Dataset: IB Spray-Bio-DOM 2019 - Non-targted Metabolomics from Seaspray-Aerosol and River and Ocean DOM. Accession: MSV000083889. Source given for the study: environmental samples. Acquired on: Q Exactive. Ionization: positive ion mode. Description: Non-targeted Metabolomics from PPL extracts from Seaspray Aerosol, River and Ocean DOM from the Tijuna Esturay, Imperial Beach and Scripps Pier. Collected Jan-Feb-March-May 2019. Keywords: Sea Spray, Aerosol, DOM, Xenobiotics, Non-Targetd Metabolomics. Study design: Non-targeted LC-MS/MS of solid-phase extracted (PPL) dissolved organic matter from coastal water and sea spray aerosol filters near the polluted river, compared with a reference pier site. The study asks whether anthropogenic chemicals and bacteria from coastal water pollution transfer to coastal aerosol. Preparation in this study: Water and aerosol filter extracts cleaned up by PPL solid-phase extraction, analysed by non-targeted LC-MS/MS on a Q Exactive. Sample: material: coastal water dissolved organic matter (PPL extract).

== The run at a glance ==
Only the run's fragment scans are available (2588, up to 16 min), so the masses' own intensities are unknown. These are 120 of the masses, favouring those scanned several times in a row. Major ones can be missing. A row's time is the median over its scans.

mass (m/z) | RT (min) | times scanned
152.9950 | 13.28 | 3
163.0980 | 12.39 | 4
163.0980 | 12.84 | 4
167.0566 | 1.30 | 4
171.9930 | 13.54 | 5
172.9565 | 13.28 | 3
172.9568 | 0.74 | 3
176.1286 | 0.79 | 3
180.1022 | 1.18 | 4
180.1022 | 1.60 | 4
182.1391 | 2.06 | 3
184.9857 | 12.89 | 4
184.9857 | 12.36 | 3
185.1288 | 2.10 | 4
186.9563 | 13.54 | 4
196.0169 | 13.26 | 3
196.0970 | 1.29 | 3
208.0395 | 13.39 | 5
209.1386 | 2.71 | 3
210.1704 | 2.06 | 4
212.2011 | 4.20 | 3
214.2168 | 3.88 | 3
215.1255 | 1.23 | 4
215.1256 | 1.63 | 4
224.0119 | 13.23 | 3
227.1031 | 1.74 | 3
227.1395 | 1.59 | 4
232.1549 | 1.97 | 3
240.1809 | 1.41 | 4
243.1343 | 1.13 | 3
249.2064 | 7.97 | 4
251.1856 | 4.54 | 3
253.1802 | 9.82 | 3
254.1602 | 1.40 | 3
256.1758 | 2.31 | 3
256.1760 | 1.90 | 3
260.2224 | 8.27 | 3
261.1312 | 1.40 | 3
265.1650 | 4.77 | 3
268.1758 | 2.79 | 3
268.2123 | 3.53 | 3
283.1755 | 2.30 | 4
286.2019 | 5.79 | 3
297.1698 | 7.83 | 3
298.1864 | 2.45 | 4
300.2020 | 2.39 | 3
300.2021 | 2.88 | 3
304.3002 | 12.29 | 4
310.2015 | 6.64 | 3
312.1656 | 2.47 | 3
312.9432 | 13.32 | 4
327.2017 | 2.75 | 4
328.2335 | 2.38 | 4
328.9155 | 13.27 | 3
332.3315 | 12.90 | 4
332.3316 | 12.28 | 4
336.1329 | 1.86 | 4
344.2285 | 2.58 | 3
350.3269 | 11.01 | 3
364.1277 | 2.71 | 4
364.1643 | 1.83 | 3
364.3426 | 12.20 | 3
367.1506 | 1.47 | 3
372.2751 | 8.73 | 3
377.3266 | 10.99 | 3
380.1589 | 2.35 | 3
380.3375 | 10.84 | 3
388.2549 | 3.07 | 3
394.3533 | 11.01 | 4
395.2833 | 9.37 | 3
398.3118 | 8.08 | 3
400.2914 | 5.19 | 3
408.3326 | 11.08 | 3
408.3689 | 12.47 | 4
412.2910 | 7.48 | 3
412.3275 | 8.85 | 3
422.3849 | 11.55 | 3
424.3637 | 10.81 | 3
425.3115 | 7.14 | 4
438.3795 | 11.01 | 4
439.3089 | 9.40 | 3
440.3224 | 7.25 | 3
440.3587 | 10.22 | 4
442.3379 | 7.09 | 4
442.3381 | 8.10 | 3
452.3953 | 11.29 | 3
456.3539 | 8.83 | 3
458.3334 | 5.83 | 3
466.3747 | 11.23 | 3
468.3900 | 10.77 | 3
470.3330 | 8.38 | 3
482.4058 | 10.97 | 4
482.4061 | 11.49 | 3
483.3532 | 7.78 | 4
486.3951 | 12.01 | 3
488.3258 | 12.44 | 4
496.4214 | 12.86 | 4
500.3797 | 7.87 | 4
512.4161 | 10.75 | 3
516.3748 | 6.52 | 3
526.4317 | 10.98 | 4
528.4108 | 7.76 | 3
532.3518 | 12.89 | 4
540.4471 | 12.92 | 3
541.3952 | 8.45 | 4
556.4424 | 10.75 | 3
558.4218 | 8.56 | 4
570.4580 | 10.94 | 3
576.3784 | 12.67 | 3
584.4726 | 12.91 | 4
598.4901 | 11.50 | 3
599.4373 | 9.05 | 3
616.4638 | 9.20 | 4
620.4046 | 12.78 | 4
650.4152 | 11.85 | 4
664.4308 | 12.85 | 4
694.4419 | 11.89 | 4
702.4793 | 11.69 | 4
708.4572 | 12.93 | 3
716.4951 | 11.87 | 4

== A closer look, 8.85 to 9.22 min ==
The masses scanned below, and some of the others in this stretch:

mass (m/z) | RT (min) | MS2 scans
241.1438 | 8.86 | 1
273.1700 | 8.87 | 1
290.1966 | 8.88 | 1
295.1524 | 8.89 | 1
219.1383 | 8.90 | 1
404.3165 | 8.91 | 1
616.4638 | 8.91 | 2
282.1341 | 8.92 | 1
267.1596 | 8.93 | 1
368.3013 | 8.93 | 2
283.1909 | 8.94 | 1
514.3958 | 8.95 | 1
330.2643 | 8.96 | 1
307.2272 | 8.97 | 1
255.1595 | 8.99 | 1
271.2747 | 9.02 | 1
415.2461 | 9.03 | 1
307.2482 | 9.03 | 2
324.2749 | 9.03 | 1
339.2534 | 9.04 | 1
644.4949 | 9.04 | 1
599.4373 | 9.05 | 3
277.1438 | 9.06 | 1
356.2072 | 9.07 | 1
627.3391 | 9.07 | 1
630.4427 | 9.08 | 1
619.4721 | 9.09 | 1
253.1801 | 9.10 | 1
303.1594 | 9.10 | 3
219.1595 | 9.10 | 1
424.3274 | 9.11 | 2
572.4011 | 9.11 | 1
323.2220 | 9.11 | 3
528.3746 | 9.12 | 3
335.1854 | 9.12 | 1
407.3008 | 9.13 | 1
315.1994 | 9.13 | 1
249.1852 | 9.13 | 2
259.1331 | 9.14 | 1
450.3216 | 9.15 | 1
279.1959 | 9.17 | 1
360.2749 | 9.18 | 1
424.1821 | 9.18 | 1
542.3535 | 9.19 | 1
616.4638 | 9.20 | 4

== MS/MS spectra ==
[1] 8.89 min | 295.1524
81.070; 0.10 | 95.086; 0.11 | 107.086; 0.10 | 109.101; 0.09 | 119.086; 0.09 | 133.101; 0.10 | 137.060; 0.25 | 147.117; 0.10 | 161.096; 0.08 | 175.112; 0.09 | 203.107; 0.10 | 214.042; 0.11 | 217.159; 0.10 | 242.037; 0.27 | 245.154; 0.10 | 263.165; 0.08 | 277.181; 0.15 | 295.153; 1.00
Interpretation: Likely formula C14H24O5 ([M+Na]+, ion C14H24NaO5+). This ion alone may not settle the call.
Assigned peaks:
81.070 = C6H9+
95.086 = C7H11+
107.086 = C8H11+
109.101 = C8H13+
119.086 = C9H11+
133.101 = C10H13+
137.060 = C8H9O2+
147.117 = C11H15+
161.096 = C11H13O+
175.112 = C12H15O+
203.107 = C13H15O2+
295.153 = precursor

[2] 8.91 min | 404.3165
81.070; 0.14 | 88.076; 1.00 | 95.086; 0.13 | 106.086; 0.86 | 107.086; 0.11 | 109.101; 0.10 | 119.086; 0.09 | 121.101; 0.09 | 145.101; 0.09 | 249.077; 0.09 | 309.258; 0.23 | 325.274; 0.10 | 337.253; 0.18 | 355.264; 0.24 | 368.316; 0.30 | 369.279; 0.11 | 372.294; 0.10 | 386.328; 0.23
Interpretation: Tentative composition C25H42NO3+.
Assigned peaks:
81.070 = C6H9+
95.086 = C7H11+
107.086 = C8H11+
109.101 = C8H13+
119.086 = C9H11+
121.101 = C9H13+
145.101 = C11H13+
309.258 = C23H33+
325.274 = C20H37O3+
337.253 = C24H33O+
355.264 = C24H35O2+
369.279 = C25H37O2+

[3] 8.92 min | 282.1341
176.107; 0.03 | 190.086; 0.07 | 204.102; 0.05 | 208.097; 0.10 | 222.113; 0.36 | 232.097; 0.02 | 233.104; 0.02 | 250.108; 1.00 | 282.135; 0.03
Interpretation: Likely formula C14H19NO5 ([M+H]+, ion C14H20NO5+).
Assigned peaks:
190.086 = C11H12NO2+
204.102 = C12H14NO2+
208.097 = C11H14NO3+
222.113 = C12H16NO3+
250.108 = C13H16NO4+
282.135 = precursor

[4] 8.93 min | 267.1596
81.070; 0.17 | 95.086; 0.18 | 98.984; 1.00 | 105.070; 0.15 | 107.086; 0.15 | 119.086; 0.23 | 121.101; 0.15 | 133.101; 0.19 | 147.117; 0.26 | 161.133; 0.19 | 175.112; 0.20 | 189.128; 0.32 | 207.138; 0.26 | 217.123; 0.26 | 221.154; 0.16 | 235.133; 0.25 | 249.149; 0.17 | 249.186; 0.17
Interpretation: Composition C15H23O4+; not identified further.
Assigned peaks:
81.070 = C6H9+
95.086 = C7H11+
105.070 = C8H9+
107.086 = C8H11+
119.086 = C9H11+
121.101 = C9H13+
133.101 = C10H13+
147.117 = C11H15+
161.133 = C12H17+
175.112 = C12H15O+
189.128 = C13H17O+
207.138 = C13H19O2+
217.123 = C14H17O2+
221.154 = C14H21O2+
235.133 = C14H19O3+
249.149 = C15H21O3+

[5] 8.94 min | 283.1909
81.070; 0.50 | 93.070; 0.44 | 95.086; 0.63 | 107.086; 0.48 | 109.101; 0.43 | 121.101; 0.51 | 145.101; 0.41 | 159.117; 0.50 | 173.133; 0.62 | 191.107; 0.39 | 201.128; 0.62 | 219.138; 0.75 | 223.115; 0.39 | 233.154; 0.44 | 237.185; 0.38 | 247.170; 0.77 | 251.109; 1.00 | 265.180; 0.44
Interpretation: Likely formula C16H26O4 ([M+H]+, ion C16H27O4+).
Assigned peaks:
81.070 = C6H9+
93.070 = C7H9+
95.086 = C7H11+
107.086 = C8H11+
109.101 = C8H13+
121.101 = C9H13+
145.101 = C11H13+
173.133 = C13H17+
201.128 = C14H17O+
219.138 = C14H19O2+
233.154 = C15H21O2+
237.185 = C15H25O2+
247.170 = C16H23O2+
265.180 = C16H25O3+

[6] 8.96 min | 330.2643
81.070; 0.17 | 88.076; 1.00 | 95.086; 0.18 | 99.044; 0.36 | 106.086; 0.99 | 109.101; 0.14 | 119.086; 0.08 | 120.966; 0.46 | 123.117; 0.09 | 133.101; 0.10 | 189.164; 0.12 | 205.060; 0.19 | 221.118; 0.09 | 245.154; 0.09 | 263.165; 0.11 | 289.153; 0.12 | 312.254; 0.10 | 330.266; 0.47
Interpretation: Composition C18H36NO4+; not identified further.
Assigned peaks:
81.070 = C6H9+
88.076 = C4H10NO+
95.086 = C7H11+
99.044 = C5H7O2+
106.086 = C4H12NO2+
109.101 = C8H13+
119.086 = C9H11+
123.117 = C9H15+
133.101 = C10H13+
312.254 = C18H34NO3+
330.266 = precursor

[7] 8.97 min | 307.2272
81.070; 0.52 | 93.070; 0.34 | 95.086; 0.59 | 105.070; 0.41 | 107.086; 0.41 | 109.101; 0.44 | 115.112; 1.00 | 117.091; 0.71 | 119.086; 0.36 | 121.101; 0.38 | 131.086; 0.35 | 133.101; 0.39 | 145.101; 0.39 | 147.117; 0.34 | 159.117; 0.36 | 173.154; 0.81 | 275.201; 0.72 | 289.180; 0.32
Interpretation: Composition C19H31O3+; not identified further.
Assigned peaks:
81.070 = C6H9+
93.070 = C7H9+
95.086 = C7H11+
105.070 = C8H9+
107.086 = C8H11+
109.101 = C8H13+
115.112 = C7H15O+
117.091 = C6H13O2+
119.086 = C9H11+
121.101 = C9H13+
131.086 = C10H11+
133.101 = C10H13+
145.101 = C11H13+
147.117 = C11H15+
159.117 = C12H15+
173.154 = C10H21O2+
275.201 = C18H27O2+

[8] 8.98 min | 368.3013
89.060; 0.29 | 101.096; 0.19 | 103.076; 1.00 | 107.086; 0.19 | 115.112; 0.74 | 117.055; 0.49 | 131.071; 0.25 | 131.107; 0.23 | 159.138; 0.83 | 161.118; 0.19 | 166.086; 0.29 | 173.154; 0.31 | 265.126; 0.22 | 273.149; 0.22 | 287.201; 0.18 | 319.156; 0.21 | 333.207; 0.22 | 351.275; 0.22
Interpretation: Likely formula C18H38O6 ([M+NH4]+, ion C18H42NO6+).
Assigned peaks:
89.060 = C4H9O2+
101.096 = C6H13O+
103.076 = C5H11O2+
107.086 = C8H11+
115.112 = C7H15O+
117.055 = C5H9O3+
131.071 = C6H11O3+
131.107 = C7H15O2+
159.138 = C9H19O2+
161.118 = C8H17O3+
173.154 = C10H21O2+
351.275 = C18H39O6+

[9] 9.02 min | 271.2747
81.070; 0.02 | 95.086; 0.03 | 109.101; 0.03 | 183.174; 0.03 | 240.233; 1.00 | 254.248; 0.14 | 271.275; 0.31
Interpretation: [M+H]+ of C16H34N2O; a weak lead is N-[3-(methylamino)propyl]dodecanamide, CCCCCCCCCCCC(=O)NCCCNC or something close to it.
Assigned peaks:
240.233 = C15H30NO+
254.248 = C16H32NO+
271.275 = precursor

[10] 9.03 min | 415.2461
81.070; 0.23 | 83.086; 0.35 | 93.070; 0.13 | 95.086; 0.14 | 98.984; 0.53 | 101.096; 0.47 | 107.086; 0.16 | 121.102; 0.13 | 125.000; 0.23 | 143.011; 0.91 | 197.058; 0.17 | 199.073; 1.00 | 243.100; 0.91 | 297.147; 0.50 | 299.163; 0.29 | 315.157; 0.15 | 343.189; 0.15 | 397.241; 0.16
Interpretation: C18H39O8P, [M+H]+: CCCCOCCOP(=O)(OCCOCCCC)OCCOCCC(C)O or an isomer (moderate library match).
Assigned peaks:
81.070 = C6H9+
83.086 = C6H11+
98.984 = H4O4P+
101.096 = C6H13O+
125.000 = C2H6O4P+
143.011 = C2H8O5P+
197.058 = C6H14O5P+
199.073 = C6H16O5P+
243.100 = C8H20O6P+
297.147 = C12H26O6P+
299.163 = C12H28O6P+
315.157 = C12H28O7P+
343.189 = C14H32O7P+

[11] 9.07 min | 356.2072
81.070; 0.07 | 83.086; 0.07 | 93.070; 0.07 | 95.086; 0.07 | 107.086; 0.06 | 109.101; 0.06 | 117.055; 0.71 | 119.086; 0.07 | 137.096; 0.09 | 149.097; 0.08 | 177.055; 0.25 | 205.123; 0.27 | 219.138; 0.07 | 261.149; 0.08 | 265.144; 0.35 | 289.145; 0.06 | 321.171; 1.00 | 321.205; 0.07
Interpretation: Likely formula C18H26O6 ([M+NH4]+, ion C18H30NO6+).
Assigned peaks:
81.070 = C6H9+
83.086 = C6H11+
93.070 = C7H9+
95.086 = C7H11+
107.086 = C8H11+
109.101 = C8H13+
117.055 = C5H9O3+
119.086 = C9H11+
137.096 = C9H13O+
149.097 = C10H13O+
177.055 = C10H9O3+
205.123 = C13H17O2+
219.138 = C14H19O2+
261.149 = C16H21O3+
265.144 = C15H21O4+
289.145 = C17H21O4+
321.171 = C18H25O5+

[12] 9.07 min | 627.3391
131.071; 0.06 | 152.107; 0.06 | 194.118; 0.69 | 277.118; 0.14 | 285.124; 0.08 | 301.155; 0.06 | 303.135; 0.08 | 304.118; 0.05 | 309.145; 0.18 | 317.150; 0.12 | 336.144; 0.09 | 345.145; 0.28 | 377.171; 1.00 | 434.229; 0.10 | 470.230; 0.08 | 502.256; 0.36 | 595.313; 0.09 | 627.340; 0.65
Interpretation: Tentative composition C33H47N4O8+.
Assigned peaks:
131.071 = C6H11O3+
152.107 = C9H14NO+
194.118 = C11H16NO2+
277.118 = C14H17N2O4+
285.124 = C16H17N2O3+
301.155 = C17H21N2O3+
303.135 = C16H19N2O4+
304.118 = C16H18NO5+
309.145 = C15H21N2O5+
317.150 = C17H21N2O4+
336.144 = C17H22NO6+
345.145 = C18H21N2O5+
377.171 = C19H25N2O6+
434.229 = C22H32N3O6+
470.230 = C25H32N3O6+
502.256 = C26H36N3O7+
595.313 = C32H43N4O7+
627.340 = precursor

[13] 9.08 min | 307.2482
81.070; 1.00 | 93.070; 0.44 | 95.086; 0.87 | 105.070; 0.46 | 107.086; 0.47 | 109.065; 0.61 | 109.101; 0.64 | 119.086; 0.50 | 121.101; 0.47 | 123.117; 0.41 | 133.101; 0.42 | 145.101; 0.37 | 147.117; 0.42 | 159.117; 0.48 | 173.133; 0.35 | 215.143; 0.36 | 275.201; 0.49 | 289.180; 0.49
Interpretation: Likely formula C16H34O5 ([M+H]+, ion C16H35O5+). A better scan would help confirm this.
Possible structures for C16H34O5 [M+H]+ (probability):
CCCCOCC(C)OCC(C)OCC(C)OCC(C)O: 0.19
2-[2-[2-(2-butoxypropoxy)propoxy]propoxy]propan-1-ol, CCCCOC(C)COC(C)COC(C)COC(C)CO: 0.06
other: 0.75
Assigned peaks:
81.070 = C6H9+
93.070 = C7H9+
95.086 = C7H11+
105.070 = C8H9+
107.086 = C8H11+
109.065 = C7H9O+
109.101 = C8H13+
119.086 = C9H11+
121.101 = C9H13+
123.117 = C9H15+
133.101 = C10H13+
145.101 = C11H13+
147.117 = C11H15+
159.117 = C12H15+

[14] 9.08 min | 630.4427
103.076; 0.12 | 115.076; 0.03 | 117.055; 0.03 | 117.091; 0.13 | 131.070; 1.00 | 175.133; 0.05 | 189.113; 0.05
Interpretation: Likely formula C30H60O12 ([M+NH4]+, ion C30H64NO12+).
Possible structures for C30H60O12 [M+NH4]+ (probability):
CC(O)COC(C)COC(C)COC(C)COC(C)COC(C)COC(C)COC(C)COC(C)COC(C)C(=O)O (in silico): 0.09
CC(O)COC(C)COC(C)COC(C)COC(C)COC(C)COC(C)COC(C)COC(C)COCCC(=O)O: 0.06
other: 0.85
Assigned peaks:
103.076 = C5H11O2+
117.091 = C6H13O2+
131.070 = C6H11O3+
175.133 = C9H19O3+
189.113 = C9H17O4+

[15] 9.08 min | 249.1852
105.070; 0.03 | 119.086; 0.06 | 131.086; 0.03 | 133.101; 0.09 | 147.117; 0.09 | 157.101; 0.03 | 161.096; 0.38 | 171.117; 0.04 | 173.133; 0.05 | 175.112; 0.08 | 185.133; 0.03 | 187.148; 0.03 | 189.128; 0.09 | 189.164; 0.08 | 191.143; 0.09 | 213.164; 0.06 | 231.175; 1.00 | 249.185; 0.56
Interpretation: Likely formula C16H24O2 ([M+H]+, ion C16H25O2+).
Possible structures for C16H24O2 [M+H]+ (probability):
CC1=C2CC3CC(CO)C(C)C2(CC1=O)C3(C)C: 0.13
CCCC1CCC2=C(CCC3(C)C2=CCC3O)O1: 0.08
CC1(C)CCCC2(C)C1=CC(=O)C1(C)OCCC21: 0.04
other: 0.75
Assigned peaks:
119.086 = C9H11+
133.101 = C10H13+
147.117 = C11H15+
161.096 = C11H13O+
171.117 = C13H15+
173.133 = C13H17+
175.112 = C12H15O+
189.128 = C13H17O+
189.164 = C14H21+
191.143 = C13H19O+
213.164 = C16H21+
231.175 = C16H23O+
249.185 = precursor

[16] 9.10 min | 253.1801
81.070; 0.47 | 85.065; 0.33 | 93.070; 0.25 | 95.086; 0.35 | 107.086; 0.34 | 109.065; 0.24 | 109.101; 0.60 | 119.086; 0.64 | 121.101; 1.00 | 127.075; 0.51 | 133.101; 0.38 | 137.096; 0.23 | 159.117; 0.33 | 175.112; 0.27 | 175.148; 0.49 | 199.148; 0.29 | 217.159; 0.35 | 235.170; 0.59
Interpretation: Likely formula C15H24O3 ([M+H]+, ion C15H25O3+).
Assigned peaks:
81.070 = C6H9+
85.065 = C5H9O+
93.070 = C7H9+
95.086 = C7H11+
107.086 = C8H11+
109.065 = C7H9O+
109.101 = C8H13+
119.086 = C9H11+
121.101 = C9H13+
127.075 = C7H11O2+
133.101 = C10H13+
137.096 = C9H13O+
159.117 = C12H15+
175.112 = C12H15O+
175.148 = C13H19+
199.148 = C15H19+
217.159 = C15H21O+
235.170 = C15H23O2+

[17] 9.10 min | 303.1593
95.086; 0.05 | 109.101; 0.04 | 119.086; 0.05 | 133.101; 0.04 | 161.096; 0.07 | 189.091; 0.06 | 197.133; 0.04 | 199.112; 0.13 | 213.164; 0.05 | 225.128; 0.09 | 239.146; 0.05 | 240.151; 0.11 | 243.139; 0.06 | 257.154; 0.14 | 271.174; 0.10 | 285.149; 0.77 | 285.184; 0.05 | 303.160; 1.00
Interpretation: Composition C18H23O4+; not identified further.
Assigned peaks:
95.086 = C7H11+
109.101 = C8H13+
119.086 = C9H11+
133.101 = C10H13+
161.096 = C11H13O+
189.091 = C12H13O2+
197.133 = C15H17+
199.112 = C14H15O+
213.164 = C16H21+
225.128 = C16H17O+
240.151 = C17H20O+•
243.139 = C16H19O2+
257.154 = C17H21O2+
285.149 = C18H21O3+
303.160 = precursor

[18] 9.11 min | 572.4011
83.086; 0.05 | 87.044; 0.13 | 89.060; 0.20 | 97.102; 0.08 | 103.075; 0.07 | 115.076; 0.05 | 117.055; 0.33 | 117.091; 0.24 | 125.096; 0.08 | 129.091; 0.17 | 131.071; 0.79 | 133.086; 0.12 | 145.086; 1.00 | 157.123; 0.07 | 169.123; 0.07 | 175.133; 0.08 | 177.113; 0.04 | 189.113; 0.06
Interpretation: Likely formula C27H54O11 ([M+NH4]+, ion C27H58NO11+).
Assigned peaks:
83.086 = C6H11+
87.044 = C4H7O2+
89.060 = C4H9O2+
97.102 = C7H13+
103.075 = C5H11O2+
115.076 = C6H11O2+
117.055 = C5H9O3+
117.091 = C6H13O2+
125.096 = C8H13O+
129.091 = C7H13O2+
131.071 = C6H11O3+
133.086 = C6H13O3+
145.086 = C7H13O3+
157.123 = C9H17O2+
169.123 = C10H17O2+
175.133 = C9H19O3+
177.113 = C8H17O4+
189.113 = C9H17O4+

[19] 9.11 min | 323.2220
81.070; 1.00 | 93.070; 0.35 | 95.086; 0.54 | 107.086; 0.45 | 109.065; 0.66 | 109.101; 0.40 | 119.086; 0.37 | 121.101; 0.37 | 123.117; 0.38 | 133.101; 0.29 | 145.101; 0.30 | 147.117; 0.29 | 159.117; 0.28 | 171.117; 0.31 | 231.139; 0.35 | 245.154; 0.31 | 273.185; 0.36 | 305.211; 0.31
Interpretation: Composition C19H31O4+; not identified further.
Assigned peaks:
81.070 = C6H9+
93.070 = C7H9+
95.086 = C7H11+
107.086 = C8H11+
109.065 = C7H9O+
109.101 = C8H13+
119.086 = C9H11+
121.101 = C9H13+
123.117 = C9H15+
133.101 = C10H13+
145.101 = C11H13+
147.117 = C11H15+
159.117 = C12H15+
171.117 = C13H15+
245.154 = C16H21O2+
273.185 = C18H25O2+
305.211 = C19H29O3+

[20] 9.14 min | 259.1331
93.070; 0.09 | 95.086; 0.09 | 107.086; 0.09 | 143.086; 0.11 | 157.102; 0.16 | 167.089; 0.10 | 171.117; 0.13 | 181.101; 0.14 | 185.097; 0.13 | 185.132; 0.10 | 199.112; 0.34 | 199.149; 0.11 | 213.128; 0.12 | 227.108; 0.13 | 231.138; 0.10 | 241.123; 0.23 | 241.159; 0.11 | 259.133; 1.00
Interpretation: Composition C16H19O3+; not identified further.
Assigned peaks:
93.070 = C7H9+
95.086 = C7H11+
107.086 = C8H11+
143.086 = C11H11+
157.102 = C12H13+
171.117 = C13H15+
181.101 = C14H13+
185.097 = C13H13O+
185.132 = C14H17+
199.112 = C14H15O+
213.128 = C15H17O+
227.108 = C15H15O2+
231.138 = C15H19O2+
241.123 = C16H17O2+
259.133 = precursor

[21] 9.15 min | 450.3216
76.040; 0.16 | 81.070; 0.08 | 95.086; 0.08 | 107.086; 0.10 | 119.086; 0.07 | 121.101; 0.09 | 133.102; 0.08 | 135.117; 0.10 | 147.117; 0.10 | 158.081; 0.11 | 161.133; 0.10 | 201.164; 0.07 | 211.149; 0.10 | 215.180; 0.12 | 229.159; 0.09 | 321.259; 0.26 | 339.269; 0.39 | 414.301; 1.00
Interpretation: [M+H]+ of C26H43NO5: Glycoursodeoxycholic acid, CC(CCC(=O)NCC(=O)O)C1CCC2C3C(O)CC4CC(O)CCC4(C)C3CCC12C, or an isomer much like it.
Assigned peaks:
76.040 = C2H6NO2+
81.070 = C6H9+
95.086 = C7H11+
107.086 = C8H11+
119.086 = C9H11+
121.101 = C9H13+
133.102 = C10H13+
135.117 = C10H15+
147.117 = C11H15+
158.081 = C7H12NO3+
161.133 = C12H17+
201.164 = C15H21+
211.149 = C16H19+
215.180 = C16H23+
229.159 = C16H21O+
321.259 = C24H33+
339.269 = C24H35O+
414.301 = C26H40NO3+

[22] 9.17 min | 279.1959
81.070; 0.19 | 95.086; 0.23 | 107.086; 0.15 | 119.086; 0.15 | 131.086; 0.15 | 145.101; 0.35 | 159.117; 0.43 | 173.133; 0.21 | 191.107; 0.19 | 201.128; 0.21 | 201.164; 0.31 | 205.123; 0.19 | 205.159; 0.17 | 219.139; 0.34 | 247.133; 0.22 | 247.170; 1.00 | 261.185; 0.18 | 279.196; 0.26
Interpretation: Composition C17H27O3+; not identified further.
Assigned peaks:
81.070 = C6H9+
95.086 = C7H11+
107.086 = C8H11+
119.086 = C9H11+
131.086 = C10H11+
145.101 = C11H13+
159.117 = C12H15+
173.133 = C13H17+
191.107 = C12H15O2+
201.128 = C14H17O+
201.164 = C15H21+
205.123 = C13H17O2+
205.159 = C14H21O+
219.139 = C14H19O2+
247.170 = C16H23O2+
261.185 = C17H25O2+
279.196 = precursor

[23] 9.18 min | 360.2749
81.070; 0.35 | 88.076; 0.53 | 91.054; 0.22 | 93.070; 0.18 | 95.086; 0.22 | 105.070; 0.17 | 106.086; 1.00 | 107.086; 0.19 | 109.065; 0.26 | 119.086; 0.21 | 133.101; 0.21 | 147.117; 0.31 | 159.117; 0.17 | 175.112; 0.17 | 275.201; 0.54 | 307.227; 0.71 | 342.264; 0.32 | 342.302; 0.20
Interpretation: Likely formula C19H37NO5 ([M+H]+, ion C19H38NO5+).
Assigned peaks:
81.070 = C6H9+
88.076 = C4H10NO+
91.054 = C7H7+
93.070 = C7H9+
95.086 = C7H11+
105.070 = C8H9+
106.086 = C4H12NO2+
107.086 = C8H11+
109.065 = C7H9O+
119.086 = C9H11+
133.101 = C10H13+
147.117 = C11H15+
159.117 = C12H15+
175.112 = C12H15O+
275.201 = C18H27O2+
307.227 = C19H31O3+
342.264 = C19H36NO4+

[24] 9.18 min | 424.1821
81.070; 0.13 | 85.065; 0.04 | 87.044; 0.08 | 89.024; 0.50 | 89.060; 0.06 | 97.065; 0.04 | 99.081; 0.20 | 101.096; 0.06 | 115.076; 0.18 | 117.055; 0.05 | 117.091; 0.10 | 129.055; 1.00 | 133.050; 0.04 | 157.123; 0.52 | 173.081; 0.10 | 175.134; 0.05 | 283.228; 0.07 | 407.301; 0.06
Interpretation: Likely formula C17H26O11 ([M+NH4]+, ion C17H30NO11+).
Possible structures for C17H26O11 [M+NH4]+ (probability):
C=CCOC(=O)OCCOCCOC(=O)OCCOCCOC(=O)OCC=C (in silico): 0.14
other: 0.86
Assigned peaks:
81.070 = C6H9+
85.065 = C5H9O+
87.044 = C4H7O2+
89.024 = C3H5O3+
89.060 = C4H9O2+
97.065 = C6H9O+
99.081 = C6H11O+
101.096 = C6H13O+
115.076 = C6H11O2+
117.055 = C5H9O3+
117.091 = C6H13O2+
129.055 = C6H9O3+
133.050 = C5H9O4+
157.123 = C9H17O2+
173.081 = C8H13O4+
175.134 = C9H19O3+

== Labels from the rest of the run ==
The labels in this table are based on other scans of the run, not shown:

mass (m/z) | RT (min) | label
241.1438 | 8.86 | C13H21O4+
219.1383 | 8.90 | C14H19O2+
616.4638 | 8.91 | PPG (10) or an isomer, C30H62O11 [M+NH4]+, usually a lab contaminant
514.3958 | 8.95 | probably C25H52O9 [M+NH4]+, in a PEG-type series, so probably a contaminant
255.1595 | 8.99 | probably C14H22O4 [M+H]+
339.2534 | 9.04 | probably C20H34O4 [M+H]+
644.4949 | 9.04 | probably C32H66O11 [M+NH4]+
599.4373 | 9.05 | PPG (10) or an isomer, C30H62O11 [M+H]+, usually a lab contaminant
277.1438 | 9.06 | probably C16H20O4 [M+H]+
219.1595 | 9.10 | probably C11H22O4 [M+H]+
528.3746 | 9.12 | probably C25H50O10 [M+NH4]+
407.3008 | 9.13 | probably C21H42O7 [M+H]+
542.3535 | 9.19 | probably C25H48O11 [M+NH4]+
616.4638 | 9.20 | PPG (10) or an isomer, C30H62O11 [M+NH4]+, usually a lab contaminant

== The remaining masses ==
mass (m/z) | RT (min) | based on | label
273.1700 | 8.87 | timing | probably [M+H]+ of the molecule that gives 295.1524 (C14H24O5)
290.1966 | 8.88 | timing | probably [M+NH4]+ of the molecule that gives 295.1524 (C14H24O5)
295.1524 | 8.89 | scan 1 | probably C14H24O5 [M+Na]+
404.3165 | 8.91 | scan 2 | tentatively C25H42NO3+
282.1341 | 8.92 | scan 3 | probably C14H19NO5 [M+H]+
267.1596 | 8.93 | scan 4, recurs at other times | C15H23O4+ (perhaps background, or a peak's tail)
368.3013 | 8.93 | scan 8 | probably C18H38O6 [M+NH4]+, in a PEG-type series, so probably a contaminant
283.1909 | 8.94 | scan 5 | probably C16H26O4 [M+H]+
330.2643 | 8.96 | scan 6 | C18H36NO4+
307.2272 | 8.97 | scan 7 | C19H31O3+
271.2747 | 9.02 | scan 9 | tentatively N-[3-(methylamino)propyl]dodecanamide or an isomer, C16H34N2O [M+H]+, usually a lab contaminant
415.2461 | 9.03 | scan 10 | tentatively CCCCOCCOP(=O)(OCCOCCCC)OCCOCCC(C)O or an isomer, C18H39O8P [M+H]+, usually a lab contaminant
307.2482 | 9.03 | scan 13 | probably C16H34O5 [M+H]+
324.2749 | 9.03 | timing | probably [M+NH4]+ of the molecule that gives 307.2482 (C16H34O5)
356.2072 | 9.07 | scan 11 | probably C18H26O6 [M+NH4]+, in a PEG-type series, so probably a contaminant
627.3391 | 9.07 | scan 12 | tentatively C33H47N4O8+
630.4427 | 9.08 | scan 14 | probably C30H60O12 [M+NH4]+
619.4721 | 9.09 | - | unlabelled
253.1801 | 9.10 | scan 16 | probably C15H24O3 [M+H]+
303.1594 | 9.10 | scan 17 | C18H23O4+
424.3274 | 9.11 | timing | probably [M+NH4]+ of the molecule that gives 407.3008 (C21H42O7)
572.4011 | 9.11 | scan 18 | probably C27H54O11 [M+NH4]+
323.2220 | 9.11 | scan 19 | C19H31O4+
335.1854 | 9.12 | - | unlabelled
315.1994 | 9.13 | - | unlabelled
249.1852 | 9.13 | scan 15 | probably C16H24O2 [M+H]+
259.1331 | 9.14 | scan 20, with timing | probably [M+H-H2O]+ of the molecule that gives 277.1438 (C16H20O4)
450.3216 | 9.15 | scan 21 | Glycoursodeoxycholic acid or an isomer, C26H43NO5 [M+H]+
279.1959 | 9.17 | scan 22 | C17H27O3+
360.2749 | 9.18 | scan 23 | probably C19H37NO5 [M+H]+
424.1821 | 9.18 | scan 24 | probably C17H26O11 [M+NH4]+

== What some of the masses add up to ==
- At 8.89 min, 3 masses probably come from one molecule, C14H24O5: 295.1524 [M+Na]+, 273.1700 [M+H]+ and 290.1966 [M+NH4]+.
- At 9.03 min, 2 masses probably come from one molecule, C16H34O5: 307.2482 [M+H]+ and 324.2749 [M+NH4]+.
- At 9.06 min, 2 masses probably come from one molecule, C16H20O4: 277.1438 [M+H]+ and 259.1331 [M+H-H2O]+.
- At 9.13 min, 2 masses probably come from one molecule, C21H42O7: 407.3008 [M+H]+ and 424.3274 [M+NH4]+.